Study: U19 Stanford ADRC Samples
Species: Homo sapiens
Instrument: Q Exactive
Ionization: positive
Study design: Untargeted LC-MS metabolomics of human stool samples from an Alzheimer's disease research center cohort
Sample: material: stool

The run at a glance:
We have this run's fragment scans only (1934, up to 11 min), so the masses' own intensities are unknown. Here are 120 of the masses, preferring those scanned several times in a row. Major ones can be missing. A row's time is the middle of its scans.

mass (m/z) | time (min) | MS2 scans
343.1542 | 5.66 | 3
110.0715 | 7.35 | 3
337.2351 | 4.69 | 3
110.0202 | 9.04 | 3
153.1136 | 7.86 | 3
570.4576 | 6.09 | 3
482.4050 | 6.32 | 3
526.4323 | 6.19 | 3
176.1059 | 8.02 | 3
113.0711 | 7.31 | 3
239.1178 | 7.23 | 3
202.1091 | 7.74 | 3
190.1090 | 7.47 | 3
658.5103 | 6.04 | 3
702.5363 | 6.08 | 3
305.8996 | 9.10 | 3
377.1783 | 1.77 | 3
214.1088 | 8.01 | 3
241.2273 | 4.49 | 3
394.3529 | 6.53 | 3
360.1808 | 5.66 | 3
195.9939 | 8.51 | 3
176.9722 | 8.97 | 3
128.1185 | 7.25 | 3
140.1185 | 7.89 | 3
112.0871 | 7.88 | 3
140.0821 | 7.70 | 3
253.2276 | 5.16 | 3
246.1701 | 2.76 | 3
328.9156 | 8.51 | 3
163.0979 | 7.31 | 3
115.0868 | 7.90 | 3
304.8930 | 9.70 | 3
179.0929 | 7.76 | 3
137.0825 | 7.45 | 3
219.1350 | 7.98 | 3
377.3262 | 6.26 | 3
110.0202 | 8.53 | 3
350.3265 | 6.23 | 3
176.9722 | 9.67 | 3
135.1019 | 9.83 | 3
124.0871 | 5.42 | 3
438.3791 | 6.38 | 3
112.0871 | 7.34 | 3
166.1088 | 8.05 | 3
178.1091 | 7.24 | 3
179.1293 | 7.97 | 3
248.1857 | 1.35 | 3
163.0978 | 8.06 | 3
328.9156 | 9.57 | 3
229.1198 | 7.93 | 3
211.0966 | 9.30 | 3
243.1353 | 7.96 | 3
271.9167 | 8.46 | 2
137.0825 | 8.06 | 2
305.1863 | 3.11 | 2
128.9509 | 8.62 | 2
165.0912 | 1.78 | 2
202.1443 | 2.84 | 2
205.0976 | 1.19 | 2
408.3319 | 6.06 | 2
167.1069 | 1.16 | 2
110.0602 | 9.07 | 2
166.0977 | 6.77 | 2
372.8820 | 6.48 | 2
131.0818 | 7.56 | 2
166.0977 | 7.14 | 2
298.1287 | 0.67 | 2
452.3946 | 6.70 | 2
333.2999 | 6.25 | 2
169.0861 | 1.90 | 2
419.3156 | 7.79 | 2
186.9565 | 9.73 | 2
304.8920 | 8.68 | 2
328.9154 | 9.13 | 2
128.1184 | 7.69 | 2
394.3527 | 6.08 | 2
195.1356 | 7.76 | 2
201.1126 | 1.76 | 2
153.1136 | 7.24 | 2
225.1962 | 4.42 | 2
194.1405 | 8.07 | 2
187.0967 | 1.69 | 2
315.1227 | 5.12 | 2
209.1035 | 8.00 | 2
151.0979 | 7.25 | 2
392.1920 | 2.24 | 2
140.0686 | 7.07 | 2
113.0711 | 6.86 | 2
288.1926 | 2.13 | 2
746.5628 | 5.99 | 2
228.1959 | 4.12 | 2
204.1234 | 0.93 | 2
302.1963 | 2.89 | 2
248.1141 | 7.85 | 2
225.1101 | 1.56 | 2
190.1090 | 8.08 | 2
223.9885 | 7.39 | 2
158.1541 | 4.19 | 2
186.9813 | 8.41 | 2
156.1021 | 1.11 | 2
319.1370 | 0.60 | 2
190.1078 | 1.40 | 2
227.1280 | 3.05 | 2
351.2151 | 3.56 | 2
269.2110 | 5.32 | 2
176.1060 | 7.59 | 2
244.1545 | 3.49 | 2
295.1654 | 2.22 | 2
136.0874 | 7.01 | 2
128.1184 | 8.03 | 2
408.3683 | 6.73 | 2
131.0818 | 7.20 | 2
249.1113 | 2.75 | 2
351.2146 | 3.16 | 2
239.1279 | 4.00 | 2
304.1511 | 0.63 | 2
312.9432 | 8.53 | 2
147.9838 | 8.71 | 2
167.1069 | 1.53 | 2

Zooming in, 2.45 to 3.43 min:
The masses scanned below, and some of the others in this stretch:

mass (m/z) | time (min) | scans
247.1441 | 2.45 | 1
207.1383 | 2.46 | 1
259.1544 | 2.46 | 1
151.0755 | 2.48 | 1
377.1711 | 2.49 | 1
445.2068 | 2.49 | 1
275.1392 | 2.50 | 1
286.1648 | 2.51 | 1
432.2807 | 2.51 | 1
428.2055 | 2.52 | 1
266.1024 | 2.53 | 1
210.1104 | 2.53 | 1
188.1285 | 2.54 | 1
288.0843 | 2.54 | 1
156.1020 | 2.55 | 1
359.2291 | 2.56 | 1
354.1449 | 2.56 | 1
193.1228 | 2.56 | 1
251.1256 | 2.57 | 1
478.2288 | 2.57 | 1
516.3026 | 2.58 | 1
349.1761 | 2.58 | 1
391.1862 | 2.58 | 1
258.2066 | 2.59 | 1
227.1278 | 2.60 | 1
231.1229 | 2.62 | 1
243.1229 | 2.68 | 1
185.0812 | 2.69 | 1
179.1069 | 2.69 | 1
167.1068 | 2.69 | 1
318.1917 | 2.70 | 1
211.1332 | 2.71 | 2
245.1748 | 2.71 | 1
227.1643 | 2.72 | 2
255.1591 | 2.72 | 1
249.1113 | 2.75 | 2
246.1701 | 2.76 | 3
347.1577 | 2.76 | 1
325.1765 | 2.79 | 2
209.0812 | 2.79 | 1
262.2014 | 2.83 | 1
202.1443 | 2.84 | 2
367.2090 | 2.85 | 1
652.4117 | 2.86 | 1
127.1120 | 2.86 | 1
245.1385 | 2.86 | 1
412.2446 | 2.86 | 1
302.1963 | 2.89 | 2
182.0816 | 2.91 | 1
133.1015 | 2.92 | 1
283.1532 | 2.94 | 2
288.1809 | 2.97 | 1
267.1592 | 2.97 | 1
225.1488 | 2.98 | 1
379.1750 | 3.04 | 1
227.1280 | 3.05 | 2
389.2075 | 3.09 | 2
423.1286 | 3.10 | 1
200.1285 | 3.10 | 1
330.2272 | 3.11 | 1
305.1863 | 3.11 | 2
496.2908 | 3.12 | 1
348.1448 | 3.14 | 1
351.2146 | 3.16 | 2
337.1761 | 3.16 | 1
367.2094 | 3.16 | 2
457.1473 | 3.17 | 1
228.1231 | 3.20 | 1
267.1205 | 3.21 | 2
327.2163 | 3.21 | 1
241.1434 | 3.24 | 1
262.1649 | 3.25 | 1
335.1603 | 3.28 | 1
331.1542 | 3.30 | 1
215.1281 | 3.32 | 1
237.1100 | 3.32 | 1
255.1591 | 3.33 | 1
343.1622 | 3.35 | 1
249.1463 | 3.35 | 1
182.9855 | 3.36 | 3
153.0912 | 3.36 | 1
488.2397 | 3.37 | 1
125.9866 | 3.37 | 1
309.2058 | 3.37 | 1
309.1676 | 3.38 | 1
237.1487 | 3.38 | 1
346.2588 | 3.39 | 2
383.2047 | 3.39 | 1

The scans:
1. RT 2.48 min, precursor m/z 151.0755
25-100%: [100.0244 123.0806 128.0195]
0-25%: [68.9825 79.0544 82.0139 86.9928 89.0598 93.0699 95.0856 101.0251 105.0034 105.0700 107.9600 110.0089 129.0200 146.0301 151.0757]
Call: The ion is C9H11O2+. Some main peaks are unassigned, so the spectrum may be mixed.

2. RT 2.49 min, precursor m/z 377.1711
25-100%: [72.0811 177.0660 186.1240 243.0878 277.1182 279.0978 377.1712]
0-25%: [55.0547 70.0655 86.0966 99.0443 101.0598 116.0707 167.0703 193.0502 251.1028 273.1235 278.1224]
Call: By mass alone: 116.0707 C5H10NO2+, 101.0598 C5H9O2+, 99.0443 C5H7O2+, 86.0966 C5H12N+, 72.0811 C4H10N+, 70.0655 C4H8N+, 55.0547 C4H7+. Commonly read as 86.0966 (leucine or isoleucine immonium), 70.0655 (proline immonium), though other structures fit.

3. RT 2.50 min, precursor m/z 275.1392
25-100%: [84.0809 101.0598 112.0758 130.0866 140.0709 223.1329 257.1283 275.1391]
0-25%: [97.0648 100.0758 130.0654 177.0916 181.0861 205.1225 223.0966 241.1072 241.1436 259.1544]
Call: C15H19N2O3+; most likely C15H18N2O3 as [M+H]+. No structure assigned. A better scan would help confirm this.
Fragment ions: 84.0809 = C5H10N+ | 97.0648 = C6H9O+ | 100.0758 = C5H10NO+ | 101.0598 = C5H9O2+ | 112.0758 = C6H10NO+ | 130.0654 = C9H8N+ | 130.0866 = C6H12NO2+ | 140.0709 = C7H10NO2+ | 177.0916 = C11H13O2+ (C4H6N2O lost) | 181.0861 = C10H13O3+ (C5H6N2 lost) | 205.1225 = C13H17O2+ (C2H2N2O lost) | 257.1283 = C15H17N2O2+ (H2O lost) | 275.1391 = precursor

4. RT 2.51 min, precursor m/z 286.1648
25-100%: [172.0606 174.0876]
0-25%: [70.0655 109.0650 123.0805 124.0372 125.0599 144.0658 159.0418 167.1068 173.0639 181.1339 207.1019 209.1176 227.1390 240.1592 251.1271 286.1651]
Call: C14H24NO5+; most likely C14H23NO5 as [M+H]+. No structure assigned. Class: Carboxylic acids and derivatives. A better scan would help confirm this.
Fragment ions: 70.0655 = C4H8N+ | 109.0650 = C7H9O+ | 123.0805 = C8H11O+ | 125.0599 = C7H9O2+ | 144.0658 = C6H10NO3+ | 167.1068 = C10H15O2+ | 172.0606 = C7H10NO4+ | 207.1019 = C12H15O3+ | 209.1176 = C12H17O3+ (C2H7NO2 lost) | 240.1592 = C13H22NO3+ (CH2O2 lost) | 286.1651 = precursor

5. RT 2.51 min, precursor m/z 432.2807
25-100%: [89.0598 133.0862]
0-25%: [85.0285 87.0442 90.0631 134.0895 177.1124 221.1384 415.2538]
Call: [M+NH4]+ of C18H38O10, probably Nonaethylene glycol, OCCOCCOCCOCCOCCOCCOCCOCCOCCO. Class: Organooxygen compounds.
Fragment ions: 87.0442 = C4H7O2+ | 89.0598 = C4H9O2+ | 133.0862 = C6H13O3+ | 177.1124 = C8H17O4+ | 415.2538 = C18H39O10+ (NH3 lost)
Ranked candidates for C18H38O10 [M+NH4]+: 0.88 Nonaethylene glycol, OCCOCCOCCOCCOCCOCCOCCOCCOCCO | 0.12 none of these

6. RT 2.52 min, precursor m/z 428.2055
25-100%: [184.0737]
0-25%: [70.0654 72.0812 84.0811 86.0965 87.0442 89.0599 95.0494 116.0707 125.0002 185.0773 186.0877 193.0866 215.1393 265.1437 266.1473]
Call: Tentatively the lipid LPC 9:1;O2 (C17H34NO9P, [M+H]+).
Fragment ions: 70.0654 = C4H8N+ | 86.0965 = C5H12N+ | 125.0002 = C2H6O4P+ | 184.0737 = C5H15NO4P+ | 265.1437 = C15H21O4+

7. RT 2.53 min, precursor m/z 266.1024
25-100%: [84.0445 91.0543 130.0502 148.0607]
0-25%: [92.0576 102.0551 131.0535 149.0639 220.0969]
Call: [M+H]+, C13H15NO5, O=C(O)CCC(NC(=O)Cc1ccccc1)C(=O)O, N-Phenylacetylglutamic acid [level 2]. (Carboxylic acids and derivatives).
Fragment ions: 84.0445 = C4H6NO+ | 91.0543 = C7H7+ benzyl/tropylium | 102.0551 = C4H8NO2+ | 130.0502 = C5H8NO3+ | 148.0607 = C5H10NO4+ | 220.0969 = C12H14NO3+ (CH2O2 lost)

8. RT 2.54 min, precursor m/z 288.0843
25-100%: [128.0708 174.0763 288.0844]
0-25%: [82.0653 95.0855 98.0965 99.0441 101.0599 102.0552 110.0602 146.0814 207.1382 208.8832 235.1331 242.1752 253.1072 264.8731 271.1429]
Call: Comes out with scan 7, and the two masses fit one molecule, C13H15NO5, as [M+H]+ there and [M+Na]+ here. [M+Na]+ of C13H15NO5, probably N-Phenylacetylglutamic acid, O=C(O)CCC(NC(=O)Cc1ccccc1)C(=O)O. Class: Carboxylic acids and derivatives. This ion alone may not settle the call.
Fragment ions: 82.0653 = C5H8N+ | 95.0855 = C7H11+ | 98.0965 = C6H12N+ | 99.0441 = C5H7O2+ | 101.0599 = C5H9O2+ | 102.0552 = C4H8NO2+ | 110.0602 = C6H8NO+ | 128.0708 = C6H10NO2+ | 146.0814 = C6H12NO3+ | 174.0763 = C7H12NO4+ | 288.0844 = precursor

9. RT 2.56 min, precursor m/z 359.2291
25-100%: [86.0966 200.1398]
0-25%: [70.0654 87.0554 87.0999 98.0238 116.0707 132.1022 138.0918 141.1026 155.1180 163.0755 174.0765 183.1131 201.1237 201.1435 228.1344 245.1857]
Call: [M+H]+ of C16H30N4O5; a weak lead is Asn-Leu-Ile, CCC(C)C(NC(=O)C(CC(C)C)NC(=O)C(N)CC(N)=O)C(=O)O or something close to it. Class: Polypeptides.
Fragment ions: 70.0654 = C4H8N+ | 86.0966 = C5H12N+ | 87.0554 = C3H7N2O+ | 116.0707 = C5H10NO2+ | 132.1022 = C6H14NO2+ | 141.1026 = C7H13N2O+ | 155.1180 = C8H15N2O+ | 163.0755 = C10H11O2+ | 174.0765 = C7H12NO4+ | 183.1131 = C9H15N2O2+ | 200.1398 = C9H18N3O2+ | 201.1237 = C9H17N2O3+ | 228.1344 = C10H18N3O3+

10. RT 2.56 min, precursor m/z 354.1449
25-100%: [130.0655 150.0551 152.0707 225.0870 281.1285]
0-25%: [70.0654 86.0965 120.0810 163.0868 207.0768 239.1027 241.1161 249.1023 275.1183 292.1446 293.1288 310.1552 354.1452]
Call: C19H20N3O4+; most likely C19H19N3O4 as [M+H]+. No structure assigned.
Fragment ions: 70.0654 = C4H8N+ | 86.0965 = C5H12N+ | 120.0810 = C8H10N+ | 130.0655 = C9H8N+ | 150.0551 = C8H8NO2+ | 152.0707 = C8H10NO2+ | 163.0868 = C9H11N2O+ | 207.0768 = C10H11N2O3+ | 225.0870 = C10H13N2O4+ | 239.1027 = C11H15N2O4+ | 249.1023 = C16H13N2O+ | 275.1183 = C18H15N2O+ (CH5NO3 lost) | 281.1285 = C17H17N2O2+ (C2H3NO2 lost) | 292.1446 = C18H18N3O+ (CH2O3 lost) | 293.1288 = C18H17N2O2+ (CH3NO2 lost) | 310.1552 = C18H20N3O2+ (CO2 lost) | 354.1452 = precursor
Ranked candidates for C19H19N3O4 [M+H]+: 0.46 Cc1ncc(CO)c(C2NC(C(=O)O)Cc3c2[nH]c2ccccc32)c1O | 0.09 Cc1ncc(CO)c(C=NC(Cc2c[nH]c3ccccc23)C(=O)O)c1O | 0.03 O=C(O)C1=CC(=CC=NC(Cc2c[nH]c3ccccc23)C(=O)O)CCN1 | 0.42 none of these

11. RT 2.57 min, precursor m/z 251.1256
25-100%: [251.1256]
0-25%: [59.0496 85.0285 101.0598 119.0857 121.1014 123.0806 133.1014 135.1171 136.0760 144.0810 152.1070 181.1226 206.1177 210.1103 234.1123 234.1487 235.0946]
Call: C12H20NaO4+; most likely C12H20O4 as [M+Na]+. No structure assigned. A better scan would help confirm this.
Fragment ions: 59.0496 = C3H7O+ | 85.0285 = C4H5O2+ | 101.0598 = C5H9O2+ | 119.0857 = C9H11+ | 121.1014 = C9H13+ | 123.0806 = C8H11O+ | 133.1014 = C10H13+ | 135.1171 = C10H15+ | 181.1226 = C11H17O2+ (CH3NaO2 lost) | 235.0946 = C11H16NaO4+ (CH4 lost) | 251.1256 = precursor

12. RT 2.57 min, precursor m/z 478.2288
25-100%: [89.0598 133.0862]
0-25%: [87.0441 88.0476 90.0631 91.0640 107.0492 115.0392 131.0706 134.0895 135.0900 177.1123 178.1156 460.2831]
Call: [M+NH4]+ of C21H32O11; a weak lead is CC(CCc1ccc(O)cc1)OC1OC(COC2OCC(O)(CO)C2O)C(O)C(O)C1O or something close to it.
Fragment ions: 87.0441 = C4H7O2+ | 89.0598 = C4H9O2+ | 133.0862 = C6H13O3+ | 177.1123 = C8H17O4+
Ranked candidates for C21H32O11 [M+NH4]+: 0.21 CC(CCc1ccc(O)cc1)OC1OC(COC2OCC(O)(CO)C2O)C(O)C(O)C1O | 0.79 none of these

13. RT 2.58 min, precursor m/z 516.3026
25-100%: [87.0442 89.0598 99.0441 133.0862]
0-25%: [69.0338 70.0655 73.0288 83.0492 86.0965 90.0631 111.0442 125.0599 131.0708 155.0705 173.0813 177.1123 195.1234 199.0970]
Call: Best ion formula, uncertain: C22H46NO12+.
Fragment ions: 69.0338 = C4H5O+ | 73.0288 = C3H5O2+ | 83.0492 = C5H7O+ | 87.0442 = C4H7O2+ | 89.0598 = C4H9O2+ | 99.0441 = C5H7O2+ | 111.0442 = C6H7O2+ | 125.0599 = C7H9O2+ | 131.0708 = C6H11O3+ | 133.0862 = C6H13O3+ | 155.0705 = C8H11O3+ | 173.0813 = C8H13O4+ | 177.1123 = C8H17O4+ | 195.1234 = C8H19O5+ | 199.0970 = C10H15O4+
Ranked candidates for C22H42O12 [M+NH4]+: 0.28 OCCOCCOCCOCCOC1COC2C(OCCOCCOCCOCCO)COC12 | 0.06 O=C(CCCCC(=O)OCCOCCOCCOCCO)OCCOCCOCCOCCO | 0.03 OCCOCCOCCOCCOCCOC1COC2C(OCCOCCOCCO)COC12 (in silico) | 0.63 none of these

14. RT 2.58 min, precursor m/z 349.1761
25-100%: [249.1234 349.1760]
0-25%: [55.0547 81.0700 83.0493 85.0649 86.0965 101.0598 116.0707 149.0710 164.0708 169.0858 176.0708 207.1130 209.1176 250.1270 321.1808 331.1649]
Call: C18H25N2O5+; most likely C18H24N2O5 as [M+H]+. No structure assigned. A better scan would help confirm this.
Fragment ions: 55.0547 = C4H7+ | 81.0700 = C6H9+ | 83.0493 = C5H7O+ | 85.0649 = C5H9O+ | 86.0965 = C5H12N+ | 101.0598 = C5H9O2+ | 116.0707 = C5H10NO2+ | 149.0710 = C8H9N2O+ | 164.0708 = C9H10NO2+ | 176.0708 = C10H10NO2+ | 207.1130 = C11H15N2O2+ | 209.1176 = C12H17O3+ | 249.1234 = C13H17N2O3+ | 321.1808 = C17H25N2O4+ (CO lost) | 331.1649 = C18H23N2O4+ (H2O lost) | 349.1760 = precursor

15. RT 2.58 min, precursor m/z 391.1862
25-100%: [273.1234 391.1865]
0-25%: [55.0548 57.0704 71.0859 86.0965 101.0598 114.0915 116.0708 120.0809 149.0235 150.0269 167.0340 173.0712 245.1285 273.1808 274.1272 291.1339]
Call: Formula candidates: C20H27N2O6+ 0.59. Assuming C20H27N2O6+: peaks explained: 291.1339 C15H19N2O4+, 273.1234 C15H17N2O3+, 245.1285 C14H17N2O2+, 173.0712 C10H9N2O+, 167.0340 C8H7O4+, 149.0235 C8H5O3+, 120.0809 C8H10N+, 116.0708 C5H10NO2+, 114.0915 C6H12NO+, 101.0598 C5H9O2+, 86.0965 C5H12N+, 71.0859 C5H11+, 57.0704 C4H9+, 55.0548 C4H7+.

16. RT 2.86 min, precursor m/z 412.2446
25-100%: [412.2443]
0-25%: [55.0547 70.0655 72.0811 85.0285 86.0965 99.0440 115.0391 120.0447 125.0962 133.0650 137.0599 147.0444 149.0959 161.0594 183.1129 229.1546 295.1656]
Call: Best ion formula, uncertain: C20H34N3O6+. The call may need more than this one scan.
Fragment ions: 55.0547 = C4H7+ | 70.0655 = C4H8N+ | 72.0811 = C4H10N+ | 85.0285 = C4H5O2+ | 86.0965 = C5H12N+ | 99.0440 = C5H7O2+ | 115.0391 = C5H7O3+ | 120.0447 = C7H6NO+ | 125.0962 = C8H13O+ | 133.0650 = C9H9O+ | 137.0599 = C8H9O2+ | 147.0444 = C9H7O2+ | 149.0959 = C10H13O+ | 161.0594 = C10H9O2+ | 183.1129 = C9H15N2O2+ | 229.1546 = C11H21N2O3+ | 295.1656 = C15H23N2O4+ | 412.2443 = precursor

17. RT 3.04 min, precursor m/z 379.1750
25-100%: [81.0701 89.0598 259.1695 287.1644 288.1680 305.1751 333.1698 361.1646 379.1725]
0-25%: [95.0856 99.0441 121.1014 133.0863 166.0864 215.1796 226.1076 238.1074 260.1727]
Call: C20H27O7+; most likely C20H26O7 as [M+H]+. No structure assigned.
Fragment ions: 81.0701 = C6H9+ | 89.0598 = C4H9O2+ | 95.0856 = C7H11+ | 99.0441 = C5H7O2+ | 121.1014 = C9H13+ | 133.0863 = C6H13O3+ | 215.1796 = C16H23+ | 259.1695 = C17H23O2+ | 287.1644 = C18H23O3+ (C2H4O4 lost) | 305.1751 = C18H25O4+ (C2H2O3 lost) | 333.1698 = C19H25O5+ (CH2O2 lost) | 361.1646 = C20H25O6+ (H2O lost) | 379.1725 = precursor

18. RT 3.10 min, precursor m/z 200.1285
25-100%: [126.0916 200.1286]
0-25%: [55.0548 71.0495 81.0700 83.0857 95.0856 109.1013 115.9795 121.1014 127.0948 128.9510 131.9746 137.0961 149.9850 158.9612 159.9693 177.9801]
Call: The ion is C10H18NO3+. A better scan would help confirm this.
Fragment ions: 55.0548 = C4H7+ | 81.0700 = C6H9+ | 83.0857 = C6H11+ | 95.0856 = C7H11+ | 126.0916 = C7H12NO+ (C3H6O2 lost) | 200.1286 = precursor

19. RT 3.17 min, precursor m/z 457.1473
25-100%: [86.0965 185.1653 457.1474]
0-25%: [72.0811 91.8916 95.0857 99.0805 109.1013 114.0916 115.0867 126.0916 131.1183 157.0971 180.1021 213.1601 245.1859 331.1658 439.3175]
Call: By mass alone: 157.0971 C7H13N2O2+, 131.1183 C6H15N2O+, 126.0916 C7H12NO+, 115.0867 C5H11N2O+, 114.0916 C6H12NO+, 109.1013 C8H13+, 99.0805 C6H11O+, 95.0857 C7H11+, 86.0965 C5H12N+, 72.0811 C4H10N+. Commonly read as 86.0965 (leucine or isoleucine immonium), though other structures fit.

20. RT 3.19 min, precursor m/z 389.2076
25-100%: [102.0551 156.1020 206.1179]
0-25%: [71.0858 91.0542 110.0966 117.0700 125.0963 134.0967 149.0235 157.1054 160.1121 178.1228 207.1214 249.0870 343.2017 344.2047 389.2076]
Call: Likely CC(NC(CCc1ccccc1)C(=O)O)C(=O)N1C(C(=O)O)CC2CCCC21 or a close isomer (C21H28N2O5, [M+H]+). Class: Carboxylic acids and derivatives.
Fragment ions: 102.0551 = C4H8NO2+ | 110.0966 = C7H12N+ | 117.0700 = C9H9+ | 134.0967 = C9H12N+ | 149.0235 = C8H5O3+ | 156.1020 = C8H14NO2+ | 160.1121 = C11H14N+ | 206.1179 = C12H16NO2+ | 343.2017 = C20H27N2O3+ (CH2O2 lost) | 389.2076 = precursor

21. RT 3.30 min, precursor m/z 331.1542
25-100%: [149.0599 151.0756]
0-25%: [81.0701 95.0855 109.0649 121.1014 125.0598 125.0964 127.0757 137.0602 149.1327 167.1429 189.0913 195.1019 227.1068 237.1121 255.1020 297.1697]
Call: C19H23O5+; most likely C19H22O5 as [M+H]+. No structure assigned.
Fragment ions: 81.0701 = C6H9+ | 95.0855 = C7H11+ | 109.0649 = C7H9O+ | 121.1014 = C9H13+ | 125.0598 = C7H9O2+ | 125.0964 = C8H13O+ | 127.0757 = C7H11O2+ | 137.0602 = C8H9O2+ | 149.0599 = C9H9O2+ | 149.1327 = C11H17+ | 151.0756 = C9H11O2+ | 167.1429 = C11H19O+ | 189.0913 = C12H13O2+ | 195.1019 = C11H15O3+ | 227.1068 = C15H15O2+ | 237.1121 = C13H17O4+ (C6H6O lost) | 255.1020 = C16H15O3+ (C3H8O2 lost)

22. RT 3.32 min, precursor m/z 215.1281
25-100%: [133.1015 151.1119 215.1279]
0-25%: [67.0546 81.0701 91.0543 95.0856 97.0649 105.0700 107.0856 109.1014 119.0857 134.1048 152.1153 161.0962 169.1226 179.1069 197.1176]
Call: Tentatively the lipid FA 11:2;O2 (C11H18O4, [M+H]+).
Fragment ions: 67.0546 = C5H7+ | 81.0701 = C6H9+ | 91.0543 = C7H7+ | 95.0856 = C7H11+ | 97.0649 = C6H9O+ | 105.0700 = C8H9+ | 107.0856 = C8H11+ | 109.1014 = C8H13+ | 119.0857 = C9H11+ | 133.1015 = C10H13+ | 151.1119 = C10H15O+ (CH2O2 + H2O lost) | 161.0962 = C11H13O+ (3 H2O lost) | 169.1226 = C10H17O2+ (CH2O2 lost) | 179.1069 = C11H15O2+ (2 H2O lost) | 197.1176 = C11H17O3+ (H2O lost) | 215.1279 = precursor

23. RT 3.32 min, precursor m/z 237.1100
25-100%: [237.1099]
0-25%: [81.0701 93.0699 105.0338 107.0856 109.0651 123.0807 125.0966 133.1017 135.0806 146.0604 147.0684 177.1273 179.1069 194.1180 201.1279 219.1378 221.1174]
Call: Appears at about the same time as scan 22, and the two masses fit one molecule, C11H18O4, as [M+H]+ there and [M+Na]+ here. Tentatively the lipid FA 11:2;O2 (C11H18O4, [M+Na]+). This ion alone may not settle the call.
Fragment ions: 81.0701 = C6H9+ | 93.0699 = C7H9+ | 105.0338 = C7H5O+ | 107.0856 = C8H11+ | 109.0651 = C7H9O+ | 123.0807 = C8H11O+ | 125.0966 = C8H13O+ | 133.1017 = C10H13+ | 135.0806 = C9H11O+ | 179.1069 = C11H15O2+ | 237.1099 = precursor

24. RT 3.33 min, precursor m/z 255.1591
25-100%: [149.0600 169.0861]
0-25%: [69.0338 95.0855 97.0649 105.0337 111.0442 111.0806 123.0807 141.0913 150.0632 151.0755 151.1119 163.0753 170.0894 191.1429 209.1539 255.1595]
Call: C14H23O4+; most likely C14H22O4 as [M+H]+. No structure assigned.
Fragment ions: 95.0855 = C7H11+ | 105.0337 = C7H5O+ | 111.0806 = C7H11O+ | 123.0807 = C8H11O+ | 141.0913 = C8H13O2+ | 151.0755 = C9H11O2+ | 169.0861 = C9H13O3+ (C5H10O lost) | 209.1539 = C13H21O2+ (CH2O2 lost) | 255.1595 = precursor

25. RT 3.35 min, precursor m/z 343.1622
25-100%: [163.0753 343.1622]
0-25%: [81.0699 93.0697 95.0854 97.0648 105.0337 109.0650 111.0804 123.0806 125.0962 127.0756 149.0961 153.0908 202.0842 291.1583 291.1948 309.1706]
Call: C17H24N2NaO4+; most likely C17H24N2O4 as [M+Na]+. No structure assigned. This ion alone may not settle the call.
Fragment ions: 81.0699 = C6H9+ | 93.0697 = C7H9+ | 95.0854 = C7H11+ | 97.0648 = C6H9O+ | 105.0337 = C7H5O+ | 109.0650 = C7H9O+ | 111.0804 = C7H11O+ | 123.0806 = C8H11O+ | 125.0962 = C8H13O+ | 127.0756 = C7H11O2+ | 149.0961 = C10H13O+ | 153.0908 = C9H13O2+ | 163.0753 = C10H11O2+ | 202.0842 = C10H13NNaO2+ | 343.1622 = precursor

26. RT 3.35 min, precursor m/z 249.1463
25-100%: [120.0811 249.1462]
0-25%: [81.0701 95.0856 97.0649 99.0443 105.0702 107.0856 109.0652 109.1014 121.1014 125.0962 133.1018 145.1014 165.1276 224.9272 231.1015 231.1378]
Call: By mass alone: 165.1276 C11H17O+, 125.0962 C8H13O+, 121.1014 C9H13+, 109.1014 C8H13+, 109.0652 C7H9O+, 107.0856 C8H11+, 99.0443 C5H7O2+, 97.0649 C6H9O+, 95.0856 C7H11+, 81.0701 C6H9+.

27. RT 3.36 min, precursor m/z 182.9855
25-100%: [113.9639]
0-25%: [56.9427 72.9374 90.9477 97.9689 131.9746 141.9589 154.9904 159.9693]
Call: Reads as inorganic or metal-containing ion.

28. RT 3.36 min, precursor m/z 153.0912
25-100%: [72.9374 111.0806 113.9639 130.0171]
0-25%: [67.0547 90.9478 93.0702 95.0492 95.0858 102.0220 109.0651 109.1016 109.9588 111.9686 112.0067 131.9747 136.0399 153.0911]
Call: The ion is C9H13O2+. A better scan would help confirm this. Some main peaks are unassigned, so the spectrum may be mixed.

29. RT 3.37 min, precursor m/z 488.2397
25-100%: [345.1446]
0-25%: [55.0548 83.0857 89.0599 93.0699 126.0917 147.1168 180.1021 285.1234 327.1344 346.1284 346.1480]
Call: C25H34N3O7+; most likely C25H33N3O7 as [M+H]+. No structure assigned.
Fragment ions: 126.0917 = C7H12NO+ | 180.1021 = C10H14NO2+ | 345.1446 = C18H21N2O5+

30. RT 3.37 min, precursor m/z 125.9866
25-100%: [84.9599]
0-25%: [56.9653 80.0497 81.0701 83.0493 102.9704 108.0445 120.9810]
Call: Reads as calcium adduct ion (CaC3H4NO2+).

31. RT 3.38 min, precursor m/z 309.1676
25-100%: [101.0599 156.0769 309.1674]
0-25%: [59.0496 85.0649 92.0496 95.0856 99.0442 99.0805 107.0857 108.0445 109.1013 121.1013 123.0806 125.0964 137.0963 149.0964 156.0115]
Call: By mass alone: 156.0769 C6H10N3O2+, 137.0963 C9H13O+, 125.0964 C8H13O+, 123.0806 C8H11O+, 121.1013 C9H13+, 109.1013 C8H13+, 108.0445 C6H6NO+, 107.0857 C8H11+, 101.0599 C5H9O2+, 99.0805 C6H11O+, 99.0442 C5H7O2+, 95.0856 C7H11+, 85.0649 C5H9O+, 59.0496 C3H7O+.

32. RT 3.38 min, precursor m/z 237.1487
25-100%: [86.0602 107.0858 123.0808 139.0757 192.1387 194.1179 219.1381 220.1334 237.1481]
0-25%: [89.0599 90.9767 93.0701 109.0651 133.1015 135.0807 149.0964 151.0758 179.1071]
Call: C14H21O3+; most likely C14H20O3 as [M+H]+. No structure assigned.
Fragment ions: 93.0701 = C7H9+ | 107.0858 = C8H11+ | 109.0651 = C7H9O+ | 123.0808 = C8H11O+ | 133.1015 = C10H13+ | 135.0807 = C9H11O+ | 139.0757 = C8H11O2+ (C6H10O lost) | 149.0964 = C10H13O+ (C4H8O2 lost) | 151.0758 = C9H11O2+ (C5H10O lost) | 179.1071 = C11H15O2+ (C3H6O lost) | 219.1381 = C14H19O2+ (H2O lost) | 237.1481 = precursor
Ranked candidates for C14H20O3 [M+H]+: 0.24 CC(=O)C=C(C)C12OOC(C=C1C)CC2(C)C | 0.76 none of these

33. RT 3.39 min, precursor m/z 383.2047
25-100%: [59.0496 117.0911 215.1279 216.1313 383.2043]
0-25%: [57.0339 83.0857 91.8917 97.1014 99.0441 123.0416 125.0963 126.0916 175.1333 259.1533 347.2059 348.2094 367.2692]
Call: C18H32NaO7+; most likely C18H32O7 as [M+Na]+. No structure assigned. This ion alone may not settle the call.
Fragment ions: 57.0339 = C3H5O+ | 59.0496 = C3H7O+ | 83.0857 = C6H11+ | 99.0441 = C5H7O2+ | 117.0911 = C6H13O2+ | 123.0416 = C5H8NaO2+ | 125.0963 = C8H13O+ | 175.1333 = C9H19O3+ | 215.1279 = C11H19O4+ | 347.2059 = C17H31O7+ (CHNa lost) | 383.2043 = precursor

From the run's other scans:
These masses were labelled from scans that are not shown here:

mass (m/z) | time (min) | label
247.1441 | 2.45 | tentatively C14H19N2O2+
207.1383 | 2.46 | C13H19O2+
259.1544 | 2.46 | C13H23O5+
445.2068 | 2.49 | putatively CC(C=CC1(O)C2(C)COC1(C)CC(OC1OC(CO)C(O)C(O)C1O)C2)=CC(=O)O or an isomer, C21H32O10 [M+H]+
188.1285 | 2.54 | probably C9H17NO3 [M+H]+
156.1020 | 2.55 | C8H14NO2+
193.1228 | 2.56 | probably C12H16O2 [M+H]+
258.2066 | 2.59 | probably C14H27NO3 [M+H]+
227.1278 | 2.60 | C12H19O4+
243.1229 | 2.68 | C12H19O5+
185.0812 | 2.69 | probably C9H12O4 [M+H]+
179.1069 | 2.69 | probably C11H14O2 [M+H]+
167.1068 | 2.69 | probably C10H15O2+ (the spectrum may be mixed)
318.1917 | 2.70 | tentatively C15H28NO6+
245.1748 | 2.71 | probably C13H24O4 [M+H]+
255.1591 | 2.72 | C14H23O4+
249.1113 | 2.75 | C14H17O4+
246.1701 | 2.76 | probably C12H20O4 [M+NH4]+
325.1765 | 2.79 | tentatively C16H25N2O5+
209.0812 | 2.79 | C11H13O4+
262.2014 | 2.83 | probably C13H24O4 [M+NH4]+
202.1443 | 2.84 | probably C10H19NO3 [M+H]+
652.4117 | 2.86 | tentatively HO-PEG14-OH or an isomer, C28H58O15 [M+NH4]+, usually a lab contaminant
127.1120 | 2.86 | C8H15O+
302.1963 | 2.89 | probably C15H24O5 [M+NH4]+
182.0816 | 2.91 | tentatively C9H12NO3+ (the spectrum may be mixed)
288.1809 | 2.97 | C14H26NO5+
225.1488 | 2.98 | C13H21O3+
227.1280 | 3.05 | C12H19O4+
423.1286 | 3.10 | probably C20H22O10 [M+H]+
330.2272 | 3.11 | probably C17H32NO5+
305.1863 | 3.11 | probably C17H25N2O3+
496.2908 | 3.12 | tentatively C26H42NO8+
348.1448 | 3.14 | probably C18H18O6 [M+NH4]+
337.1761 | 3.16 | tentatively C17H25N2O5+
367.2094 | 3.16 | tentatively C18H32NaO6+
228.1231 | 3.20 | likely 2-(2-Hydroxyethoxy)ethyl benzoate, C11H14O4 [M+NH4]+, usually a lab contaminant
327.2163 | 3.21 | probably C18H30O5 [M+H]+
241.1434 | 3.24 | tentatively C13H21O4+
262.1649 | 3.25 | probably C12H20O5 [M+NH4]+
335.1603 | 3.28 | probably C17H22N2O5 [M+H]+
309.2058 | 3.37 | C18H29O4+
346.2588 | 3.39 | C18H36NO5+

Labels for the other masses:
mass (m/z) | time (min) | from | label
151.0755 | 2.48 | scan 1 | probably C9H11O2+ (the spectrum may be mixed)
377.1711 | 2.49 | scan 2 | not assigned
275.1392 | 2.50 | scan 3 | probably C15H18N2O3 [M+H]+
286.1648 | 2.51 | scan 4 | probably C14H23NO5 [M+H]+
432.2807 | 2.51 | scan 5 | likely Nonaethylene glycol, C18H38O10 [M+NH4]+, usually a lab contaminant
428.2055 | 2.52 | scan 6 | tentatively LPC 9:1;O2, C17H34NO9P [M+H]+
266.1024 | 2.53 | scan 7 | putatively N-Phenylacetylglutamic acid, C13H15NO5 [M+H]+
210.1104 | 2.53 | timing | probably [M+Na]+ of the molecule that gives 188.1285 (C9H17NO3)
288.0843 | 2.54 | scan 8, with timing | probably [M+Na]+ of the molecule that gives 266.1024 (putatively N-Phenylacetylglutamic acid)
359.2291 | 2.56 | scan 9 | tentatively Asn-Leu-Ile or an isomer, C16H30N4O5 [M+H]+
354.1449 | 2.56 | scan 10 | probably C19H19N3O4 [M+H]+
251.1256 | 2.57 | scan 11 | probably C12H20O4 [M+Na]+
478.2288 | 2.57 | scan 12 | tentatively CC(CCc1ccc(O)cc1)OC1OC(COC2OCC(O)(CO)C2O)C(O)C(O)C1O or an isomer, C21H32O11 [M+NH4]+
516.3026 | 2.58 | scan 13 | tentatively C22H46NO12+
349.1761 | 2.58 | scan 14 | probably C18H24N2O5 [M+H]+
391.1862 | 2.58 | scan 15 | not assigned
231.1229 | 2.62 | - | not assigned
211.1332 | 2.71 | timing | probably [M+H-H2O]+ of the molecule that gives 246.1701 (C12H20O4)
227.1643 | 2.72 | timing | probably [M+H-H2O]+ of the molecule that gives 245.1748 (C13H24O4)
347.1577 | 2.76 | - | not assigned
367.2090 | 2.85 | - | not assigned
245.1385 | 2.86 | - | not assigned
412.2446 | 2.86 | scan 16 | tentatively C20H34N3O6+
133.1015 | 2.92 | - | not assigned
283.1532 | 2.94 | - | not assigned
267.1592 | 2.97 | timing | probably [M+H-H2O]+ of the molecule that gives 302.1963 (C15H24O5)
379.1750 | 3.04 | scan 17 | probably C20H26O7 [M+H]+
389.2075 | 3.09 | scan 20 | likely CC(NC(CCc1ccccc1)C(=O)O)C(=O)N1C(C(=O)O)CC2CCCC21 or an isomer, C21H28N2O5 [M+H]+, often an added standard
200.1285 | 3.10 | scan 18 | probably C10H18NO3+
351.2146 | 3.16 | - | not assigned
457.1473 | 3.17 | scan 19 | not assigned
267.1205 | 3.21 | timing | probably [M+Na]+ of the molecule that gives 262.1649 (C12H20O5)
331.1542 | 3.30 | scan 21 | probably C19H22O5 [M+H]+
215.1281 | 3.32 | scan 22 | tentatively FA 11:2;O2, C11H18O4 [M+H]+
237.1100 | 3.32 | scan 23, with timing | probably [M+Na]+ of the molecule that gives 215.1281 (tentatively FA 11:2;O2)
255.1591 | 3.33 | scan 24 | probably C14H22O4 [M+H]+
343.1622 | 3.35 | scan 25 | probably C17H24N2O4 [M+Na]+
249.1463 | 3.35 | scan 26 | not assigned
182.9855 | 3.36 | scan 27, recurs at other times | probably an inorganic or metal-containing ion (perhaps background, or a peak's tail)
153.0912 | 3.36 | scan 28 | probably C9H13O2+ (the spectrum may be mixed)
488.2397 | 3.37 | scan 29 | probably C25H33N3O7 [M+H]+
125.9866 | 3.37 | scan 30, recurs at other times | probably a calcium adduct ion (perhaps background, or a peak's tail)
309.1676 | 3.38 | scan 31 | not assigned
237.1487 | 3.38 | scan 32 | probably C14H20O3 [M+H]+
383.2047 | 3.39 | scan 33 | probably C18H32O7 [M+Na]+

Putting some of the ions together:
- At 2.53 min, 2 masses probably come from one molecule, putatively N-Phenylacetylglutamic acid (C13H15NO5): 266.1024 [M+H]+ and 288.0843 [M+Na]+.
- At 2.54 min, 2 masses probably come from one molecule, C9H17NO3: 188.1285 [M+H]+ and 210.1104 [M+Na]+.
- At 2.71 min, 2 masses probably come from one molecule, C13H24O4: 245.1748 [M+H]+ and 227.1643 [M+H-H2O]+.
- At 2.76 min, 2 masses probably come from one molecule, C12H20O4: 246.1701 [M+NH4]+ and 211.1332 [M+H-H2O]+.
- At 2.89 min, 2 masses probably come from one molecule, C15H24O5: 302.1963 [M+NH4]+ and 267.1592 [M+H-H2O]+.
- At 3.25 min, 2 masses probably come from one molecule, C12H20O5: 262.1649 [M+NH4]+ and 267.1205 [M+Na]+.
- At 3.32 min, 2 masses probably come from one molecule, tentatively FA 11:2;O2 (C11H18O4): 215.1281 [M+H]+ and 237.1100 [M+Na]+.